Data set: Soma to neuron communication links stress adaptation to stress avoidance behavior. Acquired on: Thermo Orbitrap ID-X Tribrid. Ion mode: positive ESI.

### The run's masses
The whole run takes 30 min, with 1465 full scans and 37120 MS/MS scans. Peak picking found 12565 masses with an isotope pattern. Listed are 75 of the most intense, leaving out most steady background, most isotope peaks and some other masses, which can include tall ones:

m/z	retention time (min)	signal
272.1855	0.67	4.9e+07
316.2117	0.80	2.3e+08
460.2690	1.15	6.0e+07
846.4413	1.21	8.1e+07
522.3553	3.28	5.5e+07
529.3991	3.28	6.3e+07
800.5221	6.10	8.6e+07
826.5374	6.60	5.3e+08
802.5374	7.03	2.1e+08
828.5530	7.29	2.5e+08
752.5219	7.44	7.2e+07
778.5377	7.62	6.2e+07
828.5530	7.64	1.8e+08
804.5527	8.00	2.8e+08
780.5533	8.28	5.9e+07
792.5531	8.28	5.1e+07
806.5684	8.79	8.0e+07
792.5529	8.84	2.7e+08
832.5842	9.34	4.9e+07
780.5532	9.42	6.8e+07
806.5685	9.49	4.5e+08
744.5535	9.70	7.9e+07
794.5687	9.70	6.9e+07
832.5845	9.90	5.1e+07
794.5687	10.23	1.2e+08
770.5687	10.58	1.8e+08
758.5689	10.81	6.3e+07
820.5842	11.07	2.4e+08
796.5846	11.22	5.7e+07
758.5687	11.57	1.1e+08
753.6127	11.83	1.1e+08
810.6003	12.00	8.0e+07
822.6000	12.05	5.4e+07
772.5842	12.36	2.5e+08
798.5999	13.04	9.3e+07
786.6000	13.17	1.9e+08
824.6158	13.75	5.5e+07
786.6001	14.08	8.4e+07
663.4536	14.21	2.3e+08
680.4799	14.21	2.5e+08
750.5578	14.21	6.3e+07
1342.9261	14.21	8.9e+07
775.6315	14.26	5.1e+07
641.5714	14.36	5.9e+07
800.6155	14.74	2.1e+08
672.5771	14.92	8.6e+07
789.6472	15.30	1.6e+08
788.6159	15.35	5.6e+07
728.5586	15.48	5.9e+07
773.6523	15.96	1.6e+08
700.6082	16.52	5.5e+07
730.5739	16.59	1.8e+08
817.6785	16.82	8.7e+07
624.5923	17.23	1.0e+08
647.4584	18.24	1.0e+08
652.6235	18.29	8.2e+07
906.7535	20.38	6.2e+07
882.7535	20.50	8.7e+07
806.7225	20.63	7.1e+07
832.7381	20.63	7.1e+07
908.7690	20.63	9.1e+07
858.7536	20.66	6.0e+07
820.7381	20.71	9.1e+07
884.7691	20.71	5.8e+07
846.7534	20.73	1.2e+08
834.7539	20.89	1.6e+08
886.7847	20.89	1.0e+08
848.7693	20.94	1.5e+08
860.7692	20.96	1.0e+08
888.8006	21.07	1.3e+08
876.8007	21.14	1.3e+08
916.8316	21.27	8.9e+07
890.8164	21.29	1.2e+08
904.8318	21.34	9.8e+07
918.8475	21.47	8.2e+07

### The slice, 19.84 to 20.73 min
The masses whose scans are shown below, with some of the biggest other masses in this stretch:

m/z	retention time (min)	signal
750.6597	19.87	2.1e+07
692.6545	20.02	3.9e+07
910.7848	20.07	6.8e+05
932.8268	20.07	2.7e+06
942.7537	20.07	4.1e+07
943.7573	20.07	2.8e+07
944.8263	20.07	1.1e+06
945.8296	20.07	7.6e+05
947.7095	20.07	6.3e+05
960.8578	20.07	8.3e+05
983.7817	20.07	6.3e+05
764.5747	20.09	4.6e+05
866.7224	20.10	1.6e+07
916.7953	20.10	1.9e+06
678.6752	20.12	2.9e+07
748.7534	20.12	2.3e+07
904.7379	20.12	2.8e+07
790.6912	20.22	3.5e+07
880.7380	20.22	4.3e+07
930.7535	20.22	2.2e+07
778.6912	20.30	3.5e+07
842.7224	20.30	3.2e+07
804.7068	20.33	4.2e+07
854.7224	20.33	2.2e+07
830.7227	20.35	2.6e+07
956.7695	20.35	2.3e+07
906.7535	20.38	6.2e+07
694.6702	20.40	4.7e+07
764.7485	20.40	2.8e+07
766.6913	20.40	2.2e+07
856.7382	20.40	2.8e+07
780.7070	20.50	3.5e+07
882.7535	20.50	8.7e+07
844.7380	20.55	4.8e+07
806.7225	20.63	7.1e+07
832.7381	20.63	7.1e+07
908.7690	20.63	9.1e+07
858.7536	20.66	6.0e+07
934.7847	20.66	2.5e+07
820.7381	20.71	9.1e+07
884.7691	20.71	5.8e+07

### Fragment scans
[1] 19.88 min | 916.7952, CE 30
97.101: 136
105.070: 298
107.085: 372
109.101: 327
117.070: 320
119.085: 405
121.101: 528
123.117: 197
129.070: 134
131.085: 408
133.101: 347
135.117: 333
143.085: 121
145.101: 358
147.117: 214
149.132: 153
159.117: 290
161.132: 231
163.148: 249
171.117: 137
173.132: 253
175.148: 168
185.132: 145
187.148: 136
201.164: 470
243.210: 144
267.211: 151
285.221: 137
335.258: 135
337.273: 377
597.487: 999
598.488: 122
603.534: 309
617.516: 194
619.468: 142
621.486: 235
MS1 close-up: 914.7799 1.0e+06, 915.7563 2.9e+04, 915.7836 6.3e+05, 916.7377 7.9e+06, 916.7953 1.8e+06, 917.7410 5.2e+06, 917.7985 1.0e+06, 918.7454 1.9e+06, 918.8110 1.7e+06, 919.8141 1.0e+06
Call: Best ion formula, uncertain: C57H106NO7+. The spectrum may be mixed.
Peaks:
97.101: C7H13+
105.070: C8H9+
107.085: C8H11+
109.101: C8H13+
117.070: C9H9+
119.085: C9H11+
121.101: C9H13+
123.117: C9H15+
129.070: C10H9+
131.085: C10H11+
133.101: C10H13+
135.117: C10H15+
143.085: C11H11+
145.101: C11H13+
147.117: C11H15+
149.132: C11H17+
159.117: C12H15+
161.132: C12H17+
163.148: C12H19+
171.117: C13H15+
173.132: C13H17+
175.148: C13H19+
185.132: C14H17+
187.148: C14H19+
201.164: C15H21+
243.210: C18H27+
267.211: C20H27+
285.221: C20H29O+
335.258: C21H35O3+
337.273: C21H37O3+
603.534: C39H71O4+

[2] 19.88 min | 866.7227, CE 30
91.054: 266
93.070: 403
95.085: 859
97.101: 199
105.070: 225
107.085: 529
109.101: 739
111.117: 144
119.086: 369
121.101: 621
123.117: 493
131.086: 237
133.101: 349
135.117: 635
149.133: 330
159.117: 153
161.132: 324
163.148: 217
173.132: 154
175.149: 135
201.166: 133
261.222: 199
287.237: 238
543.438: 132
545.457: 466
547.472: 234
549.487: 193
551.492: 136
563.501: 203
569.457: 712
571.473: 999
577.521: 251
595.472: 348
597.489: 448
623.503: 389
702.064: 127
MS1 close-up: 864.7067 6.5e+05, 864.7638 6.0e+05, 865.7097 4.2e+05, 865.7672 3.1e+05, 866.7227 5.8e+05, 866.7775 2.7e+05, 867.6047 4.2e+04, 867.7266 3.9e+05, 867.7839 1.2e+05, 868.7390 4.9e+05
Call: Composition C55H96NO6+; not identified further. Likely class: Glycerolipids.
Peaks:
91.054: C7H7+
93.070: C7H9+
95.085: C7H11+
97.101: C7H13+
105.070: C8H9+
107.085: C8H11+
109.101: C8H13+
111.117: C8H15+
119.086: C9H11+
121.101: C9H13+
123.117: C9H15+
131.086: C10H11+
133.101: C10H13+
135.117: C10H15+
149.133: C11H17+
159.117: C12H15+
161.132: C12H17+
163.148: C12H19+
173.132: C13H17+
175.149: C13H19+
287.237: C20H31O+
543.438: C35H59O4+
545.457: C38H59NO+•
547.472: C35H63O4+
549.487: C35H65O4+
563.501: C36H67O4+
577.521: C40H67NO+•
595.472: C39H63O4+
623.503: C41H67O4+

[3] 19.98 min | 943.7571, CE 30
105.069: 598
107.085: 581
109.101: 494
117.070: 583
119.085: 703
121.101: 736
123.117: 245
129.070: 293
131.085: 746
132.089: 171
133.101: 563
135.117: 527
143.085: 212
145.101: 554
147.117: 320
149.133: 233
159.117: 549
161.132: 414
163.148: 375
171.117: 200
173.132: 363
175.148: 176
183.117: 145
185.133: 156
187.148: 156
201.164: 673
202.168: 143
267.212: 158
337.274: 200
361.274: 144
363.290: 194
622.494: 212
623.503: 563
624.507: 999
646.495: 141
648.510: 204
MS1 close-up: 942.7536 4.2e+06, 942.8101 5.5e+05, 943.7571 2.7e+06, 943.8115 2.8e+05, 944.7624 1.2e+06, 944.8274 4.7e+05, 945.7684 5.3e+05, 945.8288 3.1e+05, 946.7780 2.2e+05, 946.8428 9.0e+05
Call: Best ion formula, uncertain: C61H100NO6+. Likely class: Glycerolipids. The selected precursor is its M+1 isotope peak.

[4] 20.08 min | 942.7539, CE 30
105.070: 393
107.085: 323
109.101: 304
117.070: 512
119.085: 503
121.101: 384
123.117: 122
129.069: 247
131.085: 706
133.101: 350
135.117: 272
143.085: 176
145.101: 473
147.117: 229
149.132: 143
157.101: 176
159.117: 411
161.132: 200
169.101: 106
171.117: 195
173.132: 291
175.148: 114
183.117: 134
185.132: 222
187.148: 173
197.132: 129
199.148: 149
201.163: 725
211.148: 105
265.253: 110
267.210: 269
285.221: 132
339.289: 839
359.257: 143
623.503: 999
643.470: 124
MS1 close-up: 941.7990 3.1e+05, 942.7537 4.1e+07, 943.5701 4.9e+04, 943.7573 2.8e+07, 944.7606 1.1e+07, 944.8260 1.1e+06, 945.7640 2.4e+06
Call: Level 3: TG 58:11 | C61H96O6 | [M+NH4]+. Sum composition; the individual chains are not resolved.
Peaks:
105.070: C8H9+
107.085: C8H11+
109.101: C8H13+
117.070: C9H9+
119.085: C9H11+
121.101: C9H13+
123.117: C9H15+
129.069: C10H9+
131.085: C10H11+
133.101: C10H13+
135.117: C10H15+
143.085: C11H11+
145.101: C11H13+
147.117: C11H15+
149.132: C11H17+
157.101: C12H13+
159.117: C12H15+
161.132: C12H17+
169.101: C13H13+
171.117: C13H15+
173.132: C13H17+
175.148: C13H19+
183.117: C14H15+
185.132: C14H17+
187.148: C14H19+
197.132: C15H17+
199.148: C15H19+
201.163: C15H21+
211.148: C16H19+
265.253: C18H33O+
267.210: C20H27+
285.221: C20H29O+
339.289: C21H39O3+
359.257: C23H35O3+
623.503: C41H67O4+
643.470: C43H63O4+

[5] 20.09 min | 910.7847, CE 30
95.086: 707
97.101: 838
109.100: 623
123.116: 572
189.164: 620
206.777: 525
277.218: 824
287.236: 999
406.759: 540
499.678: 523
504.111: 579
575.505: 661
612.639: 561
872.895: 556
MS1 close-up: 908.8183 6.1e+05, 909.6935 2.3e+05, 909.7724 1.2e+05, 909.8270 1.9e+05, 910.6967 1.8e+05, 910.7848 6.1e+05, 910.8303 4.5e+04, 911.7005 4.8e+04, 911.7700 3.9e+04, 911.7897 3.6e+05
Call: Best ion formula, uncertain: C58H104NO6+. Likely class: Glycerolipids.
Peaks:
95.086: C7H11+
97.101: C7H13+
109.100: C8H13+
123.116: C9H15+
189.164: C14H21+
287.236: C20H31O+
575.505: C40H65NO+•

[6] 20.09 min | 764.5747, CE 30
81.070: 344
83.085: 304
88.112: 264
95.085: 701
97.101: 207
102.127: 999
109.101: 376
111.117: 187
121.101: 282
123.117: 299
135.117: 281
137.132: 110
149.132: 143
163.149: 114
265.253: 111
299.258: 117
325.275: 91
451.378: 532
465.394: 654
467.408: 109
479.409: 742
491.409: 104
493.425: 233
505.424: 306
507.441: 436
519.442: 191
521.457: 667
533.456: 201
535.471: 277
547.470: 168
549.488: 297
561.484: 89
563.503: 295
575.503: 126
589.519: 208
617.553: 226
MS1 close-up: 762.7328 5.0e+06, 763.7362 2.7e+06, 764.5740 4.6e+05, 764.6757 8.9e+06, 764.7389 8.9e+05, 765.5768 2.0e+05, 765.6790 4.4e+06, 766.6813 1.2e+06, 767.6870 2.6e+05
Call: Small ions: 149.132 C11H17+, 137.132 C10H17+, 135.117 C10H15+, 123.117 C9H15+, 121.101 C9H13+, 111.117 C8H15+, 109.101 C8H13+, 102.127 C6H16N+, 97.101 C7H13+, 95.085 C7H11+, 88.112 C5H14N+, 83.085 C6H11+, 81.070 C6H9+. The spectrum may be mixed.

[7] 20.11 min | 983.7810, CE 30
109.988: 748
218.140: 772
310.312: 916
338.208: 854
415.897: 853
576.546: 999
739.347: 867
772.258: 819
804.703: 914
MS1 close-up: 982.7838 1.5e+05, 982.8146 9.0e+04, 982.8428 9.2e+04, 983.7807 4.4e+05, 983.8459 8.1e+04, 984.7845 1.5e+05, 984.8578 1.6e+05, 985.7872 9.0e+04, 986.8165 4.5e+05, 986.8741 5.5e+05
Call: Best ion formula, uncertain: C63H103N2O6+. This ion alone may not settle the call.

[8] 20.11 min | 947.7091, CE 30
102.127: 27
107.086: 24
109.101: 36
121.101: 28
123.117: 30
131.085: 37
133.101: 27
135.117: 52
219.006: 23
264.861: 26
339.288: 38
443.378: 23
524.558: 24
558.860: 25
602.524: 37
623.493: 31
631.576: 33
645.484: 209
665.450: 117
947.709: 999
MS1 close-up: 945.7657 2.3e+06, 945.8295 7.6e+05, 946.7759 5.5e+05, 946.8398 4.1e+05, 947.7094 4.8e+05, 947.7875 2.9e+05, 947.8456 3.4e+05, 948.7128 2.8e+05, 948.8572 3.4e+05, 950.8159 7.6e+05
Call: Appears at about the same time as scan 4, and the two masses fit one molecule, C61H96O6, as [M+NH4]+ there and [M+Na]+ here. That would make the ion C61H96NaO6+.
Peaks:
107.086: C8H11+
109.101: C8H13+
121.101: C9H13+
123.117: C9H15+
131.085: C10H11+
133.101: C10H13+
135.117: C10H15+
339.288: C21H39O3+
631.576: C43H76NaO+
645.484: C41H66NaO4+
947.709: precursor

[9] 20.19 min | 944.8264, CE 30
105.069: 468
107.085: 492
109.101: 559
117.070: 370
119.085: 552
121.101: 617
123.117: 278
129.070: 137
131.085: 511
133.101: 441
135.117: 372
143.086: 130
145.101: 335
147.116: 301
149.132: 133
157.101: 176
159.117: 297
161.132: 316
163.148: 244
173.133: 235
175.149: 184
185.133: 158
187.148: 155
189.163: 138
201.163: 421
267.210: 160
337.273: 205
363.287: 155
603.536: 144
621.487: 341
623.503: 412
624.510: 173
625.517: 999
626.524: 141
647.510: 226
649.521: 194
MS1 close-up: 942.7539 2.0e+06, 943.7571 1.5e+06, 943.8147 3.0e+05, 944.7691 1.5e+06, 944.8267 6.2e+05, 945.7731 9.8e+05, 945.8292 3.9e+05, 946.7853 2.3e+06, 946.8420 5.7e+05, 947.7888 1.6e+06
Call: Small ions: 161.132 C12H17+, 159.117 C12H15+, 157.101 C12H13+, 149.132 C11H17+, 145.101 C11H13+, 135.117 C10H15+, 133.101 C10H13+, 131.085 C10H11+, 129.070 C10H9+, 123.117 C9H15+, 121.101 C9H13+, 119.085 C9H11+, 117.070 C9H9+, 109.101 C8H13+, 107.085 C8H11+, 105.069 C8H9+. The spectrum may be mixed.

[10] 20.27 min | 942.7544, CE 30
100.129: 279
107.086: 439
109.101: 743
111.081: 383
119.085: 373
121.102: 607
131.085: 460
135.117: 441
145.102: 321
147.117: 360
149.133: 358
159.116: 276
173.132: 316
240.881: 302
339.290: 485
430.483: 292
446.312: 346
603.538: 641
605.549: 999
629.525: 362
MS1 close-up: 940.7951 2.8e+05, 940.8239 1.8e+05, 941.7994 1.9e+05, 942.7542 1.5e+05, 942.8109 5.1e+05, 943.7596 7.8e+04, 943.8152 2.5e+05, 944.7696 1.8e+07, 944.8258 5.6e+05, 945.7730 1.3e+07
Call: C61H100NO6+; most likely C61H96O6 as [M+NH4]+. No structure assigned. The spectrum may be mixed.
Peaks:
107.086: C8H11+
109.101: C8H13+
111.081: C7H11O+
119.085: C9H11+
121.102: C9H13+
131.085: C10H11+
135.117: C10H15+
145.102: C11H13+
147.117: C11H15+
149.133: C11H17+
159.116: C12H15+
173.132: C13H17+
605.549: C39H73O4+

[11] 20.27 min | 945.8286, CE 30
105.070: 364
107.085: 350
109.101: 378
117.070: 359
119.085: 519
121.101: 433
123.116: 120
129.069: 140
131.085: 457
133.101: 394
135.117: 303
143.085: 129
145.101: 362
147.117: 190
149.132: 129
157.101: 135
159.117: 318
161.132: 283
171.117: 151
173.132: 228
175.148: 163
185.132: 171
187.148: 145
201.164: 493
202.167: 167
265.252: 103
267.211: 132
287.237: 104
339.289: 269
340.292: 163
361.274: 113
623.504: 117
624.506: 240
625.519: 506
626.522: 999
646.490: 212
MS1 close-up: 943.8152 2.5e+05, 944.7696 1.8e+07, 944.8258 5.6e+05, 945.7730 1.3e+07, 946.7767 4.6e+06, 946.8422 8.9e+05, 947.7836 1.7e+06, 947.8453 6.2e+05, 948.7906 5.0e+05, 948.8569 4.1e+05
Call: Best ion formula, uncertain: C63H109O5+. The spectrum may be mixed.
Peaks:
105.070: C8H9+
107.085: C8H11+
109.101: C8H13+
117.070: C9H9+
119.085: C9H11+
121.101: C9H13+
123.116: C9H15+
129.069: C10H9+
131.085: C10H11+
133.101: C10H13+
135.117: C10H15+
143.085: C11H11+
145.101: C11H13+
147.117: C11H15+
149.132: C11H17+
157.101: C12H13+
159.117: C12H15+
161.132: C12H17+
171.117: C13H15+
173.132: C13H17+
175.148: C13H19+
185.132: C14H17+
187.148: C14H19+
201.164: C15H21+
265.252: C18H33O+
267.211: C20H27+
287.237: C20H31O+
339.289: C21H39O3+
361.274: C23H37O3+
625.519: C41H69O4+

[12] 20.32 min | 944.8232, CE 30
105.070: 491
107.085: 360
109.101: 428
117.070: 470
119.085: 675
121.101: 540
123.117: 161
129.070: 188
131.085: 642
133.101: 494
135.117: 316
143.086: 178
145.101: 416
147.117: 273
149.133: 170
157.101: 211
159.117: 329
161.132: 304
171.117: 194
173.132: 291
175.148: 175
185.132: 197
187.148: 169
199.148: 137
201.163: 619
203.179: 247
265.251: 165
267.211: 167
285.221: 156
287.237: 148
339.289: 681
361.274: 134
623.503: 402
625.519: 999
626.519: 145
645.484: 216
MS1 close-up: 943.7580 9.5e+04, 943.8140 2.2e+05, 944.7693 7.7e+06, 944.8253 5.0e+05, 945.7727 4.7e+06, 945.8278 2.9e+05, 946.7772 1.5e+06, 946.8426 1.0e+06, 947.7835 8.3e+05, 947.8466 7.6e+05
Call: Small ions: 173.132 C13H17+, 171.117 C13H15+, 161.132 C12H17+, 159.117 C12H15+, 157.101 C12H13+, 147.117 C11H15+, 145.101 C11H13+, 143.086 C11H11+, 135.117 C10H15+, 133.101 C10H13+, 131.085 C10H11+, 129.070 C10H9+, 123.117 C9H15+, 121.101 C9H13+, 119.085 C9H11+, 117.070 C9H9+, 109.101 C8H13+, 107.085 C8H11+, 105.070 C8H9+. The spectrum may be mixed.

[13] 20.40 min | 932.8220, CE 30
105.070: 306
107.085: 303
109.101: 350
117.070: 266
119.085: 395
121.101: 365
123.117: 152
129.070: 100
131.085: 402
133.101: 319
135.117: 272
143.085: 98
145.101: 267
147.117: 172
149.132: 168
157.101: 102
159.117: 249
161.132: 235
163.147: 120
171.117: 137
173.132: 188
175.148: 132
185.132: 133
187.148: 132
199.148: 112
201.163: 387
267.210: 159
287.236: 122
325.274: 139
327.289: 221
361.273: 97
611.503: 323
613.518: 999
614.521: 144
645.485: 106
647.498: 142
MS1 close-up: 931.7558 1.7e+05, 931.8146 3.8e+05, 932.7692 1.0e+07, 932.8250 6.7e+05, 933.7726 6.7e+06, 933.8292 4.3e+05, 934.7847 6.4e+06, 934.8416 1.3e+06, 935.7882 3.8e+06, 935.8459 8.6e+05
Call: Small ions: 173.132 C13H17+, 171.117 C13H15+, 163.147 C12H19+, 161.132 C12H17+, 159.117 C12H15+, 157.101 C12H13+, 149.132 C11H17+, 147.117 C11H15+, 145.101 C11H13+, 143.085 C11H11+, 135.117 C10H15+, 133.101 C10H13+, 131.085 C10H11+, 129.070 C10H9+, 123.117 C9H15+, 121.101 C9H13+, 119.085 C9H11+, 117.070 C9H9+, 109.101 C8H13+, 107.085 C8H11+, 105.070 C8H9+. The spectrum may be mixed.

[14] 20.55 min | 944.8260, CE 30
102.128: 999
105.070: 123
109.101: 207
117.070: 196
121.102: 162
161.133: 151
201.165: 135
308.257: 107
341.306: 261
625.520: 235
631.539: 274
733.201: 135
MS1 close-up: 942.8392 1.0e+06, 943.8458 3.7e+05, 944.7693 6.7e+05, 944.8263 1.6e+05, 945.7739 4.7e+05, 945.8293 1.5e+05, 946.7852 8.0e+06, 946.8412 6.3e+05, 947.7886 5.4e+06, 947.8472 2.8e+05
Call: Small ions: 117.070 C9H9+, 109.101 C8H13+, 105.070 C8H9+, 102.128 C6H16N+. The spectrum may be mixed.

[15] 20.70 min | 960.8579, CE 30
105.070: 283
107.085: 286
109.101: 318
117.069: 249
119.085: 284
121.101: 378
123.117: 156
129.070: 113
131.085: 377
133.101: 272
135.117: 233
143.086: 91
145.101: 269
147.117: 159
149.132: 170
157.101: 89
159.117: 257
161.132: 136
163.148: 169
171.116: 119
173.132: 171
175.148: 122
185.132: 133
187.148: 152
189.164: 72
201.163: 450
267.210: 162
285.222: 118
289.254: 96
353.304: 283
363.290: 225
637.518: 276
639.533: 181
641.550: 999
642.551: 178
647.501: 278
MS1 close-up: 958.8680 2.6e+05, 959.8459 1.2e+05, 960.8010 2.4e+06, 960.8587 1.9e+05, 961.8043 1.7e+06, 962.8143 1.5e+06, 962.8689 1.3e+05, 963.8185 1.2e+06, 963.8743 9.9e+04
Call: Small ions: 173.132 C13H17+, 171.116 C13H15+, 163.148 C12H19+, 161.132 C12H17+, 159.117 C12H15+, 157.101 C12H13+, 149.132 C11H17+, 147.117 C11H15+, 145.101 C11H13+, 143.086 C11H11+, 135.117 C10H15+, 133.101 C10H13+, 131.085 C10H11+, 129.070 C10H9+, 123.117 C9H15+, 121.101 C9H13+, 119.085 C9H11+, 117.069 C9H9+, 109.101 C8H13+, 107.085 C8H11+, 105.070 C8H9+. The spectrum may be mixed.

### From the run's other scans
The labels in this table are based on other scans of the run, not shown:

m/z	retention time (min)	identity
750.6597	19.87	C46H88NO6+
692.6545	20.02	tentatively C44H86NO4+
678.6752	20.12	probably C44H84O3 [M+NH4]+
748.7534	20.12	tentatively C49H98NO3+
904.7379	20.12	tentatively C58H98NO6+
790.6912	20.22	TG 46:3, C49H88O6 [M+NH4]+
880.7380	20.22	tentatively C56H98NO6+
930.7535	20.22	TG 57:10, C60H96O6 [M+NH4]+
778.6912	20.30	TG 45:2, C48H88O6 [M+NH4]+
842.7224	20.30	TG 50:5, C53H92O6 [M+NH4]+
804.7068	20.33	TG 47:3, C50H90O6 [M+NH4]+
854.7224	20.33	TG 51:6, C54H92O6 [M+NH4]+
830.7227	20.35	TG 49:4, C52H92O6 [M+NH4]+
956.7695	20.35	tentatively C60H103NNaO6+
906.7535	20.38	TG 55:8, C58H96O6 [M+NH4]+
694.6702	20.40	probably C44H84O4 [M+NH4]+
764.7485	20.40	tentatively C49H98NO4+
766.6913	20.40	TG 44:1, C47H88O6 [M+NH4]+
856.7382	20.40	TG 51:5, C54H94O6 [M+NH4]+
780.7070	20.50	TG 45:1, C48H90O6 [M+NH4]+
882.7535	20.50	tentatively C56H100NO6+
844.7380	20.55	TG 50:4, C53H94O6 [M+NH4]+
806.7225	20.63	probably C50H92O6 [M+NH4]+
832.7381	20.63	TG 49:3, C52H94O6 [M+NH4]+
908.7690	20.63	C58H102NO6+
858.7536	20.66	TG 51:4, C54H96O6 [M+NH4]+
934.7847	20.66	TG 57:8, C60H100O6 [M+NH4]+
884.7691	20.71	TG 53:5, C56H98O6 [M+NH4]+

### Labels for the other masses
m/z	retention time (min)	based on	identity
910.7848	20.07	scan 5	tentatively C58H104NO6+
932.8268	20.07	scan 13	not assigned
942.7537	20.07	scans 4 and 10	TG 58:11, C61H96O6 [M+NH4]+
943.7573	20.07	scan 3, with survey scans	probably an isotope peak of 942.7537
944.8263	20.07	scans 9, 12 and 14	not assigned
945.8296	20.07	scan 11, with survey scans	probably an isotope peak of 944.8263, and not the ion that its scan alone suggests
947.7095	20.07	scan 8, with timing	probably [M+Na]+ of the molecule that gives 942.7537 (TG 58:11)
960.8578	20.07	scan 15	not assigned
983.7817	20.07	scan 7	tentatively C63H103N2O6+
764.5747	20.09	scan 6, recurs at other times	not assigned (perhaps background, or a peak's tail)
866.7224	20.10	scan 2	C55H96NO6+
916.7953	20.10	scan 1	tentatively C57H106NO7+ (the spectrum may be mixed)
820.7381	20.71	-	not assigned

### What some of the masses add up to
- At 20.07 min, 2 masses probably come from one molecule, TG 58:11 (C61H96O6): 942.7537 [M+NH4]+ and 947.7095 [M+Na]+.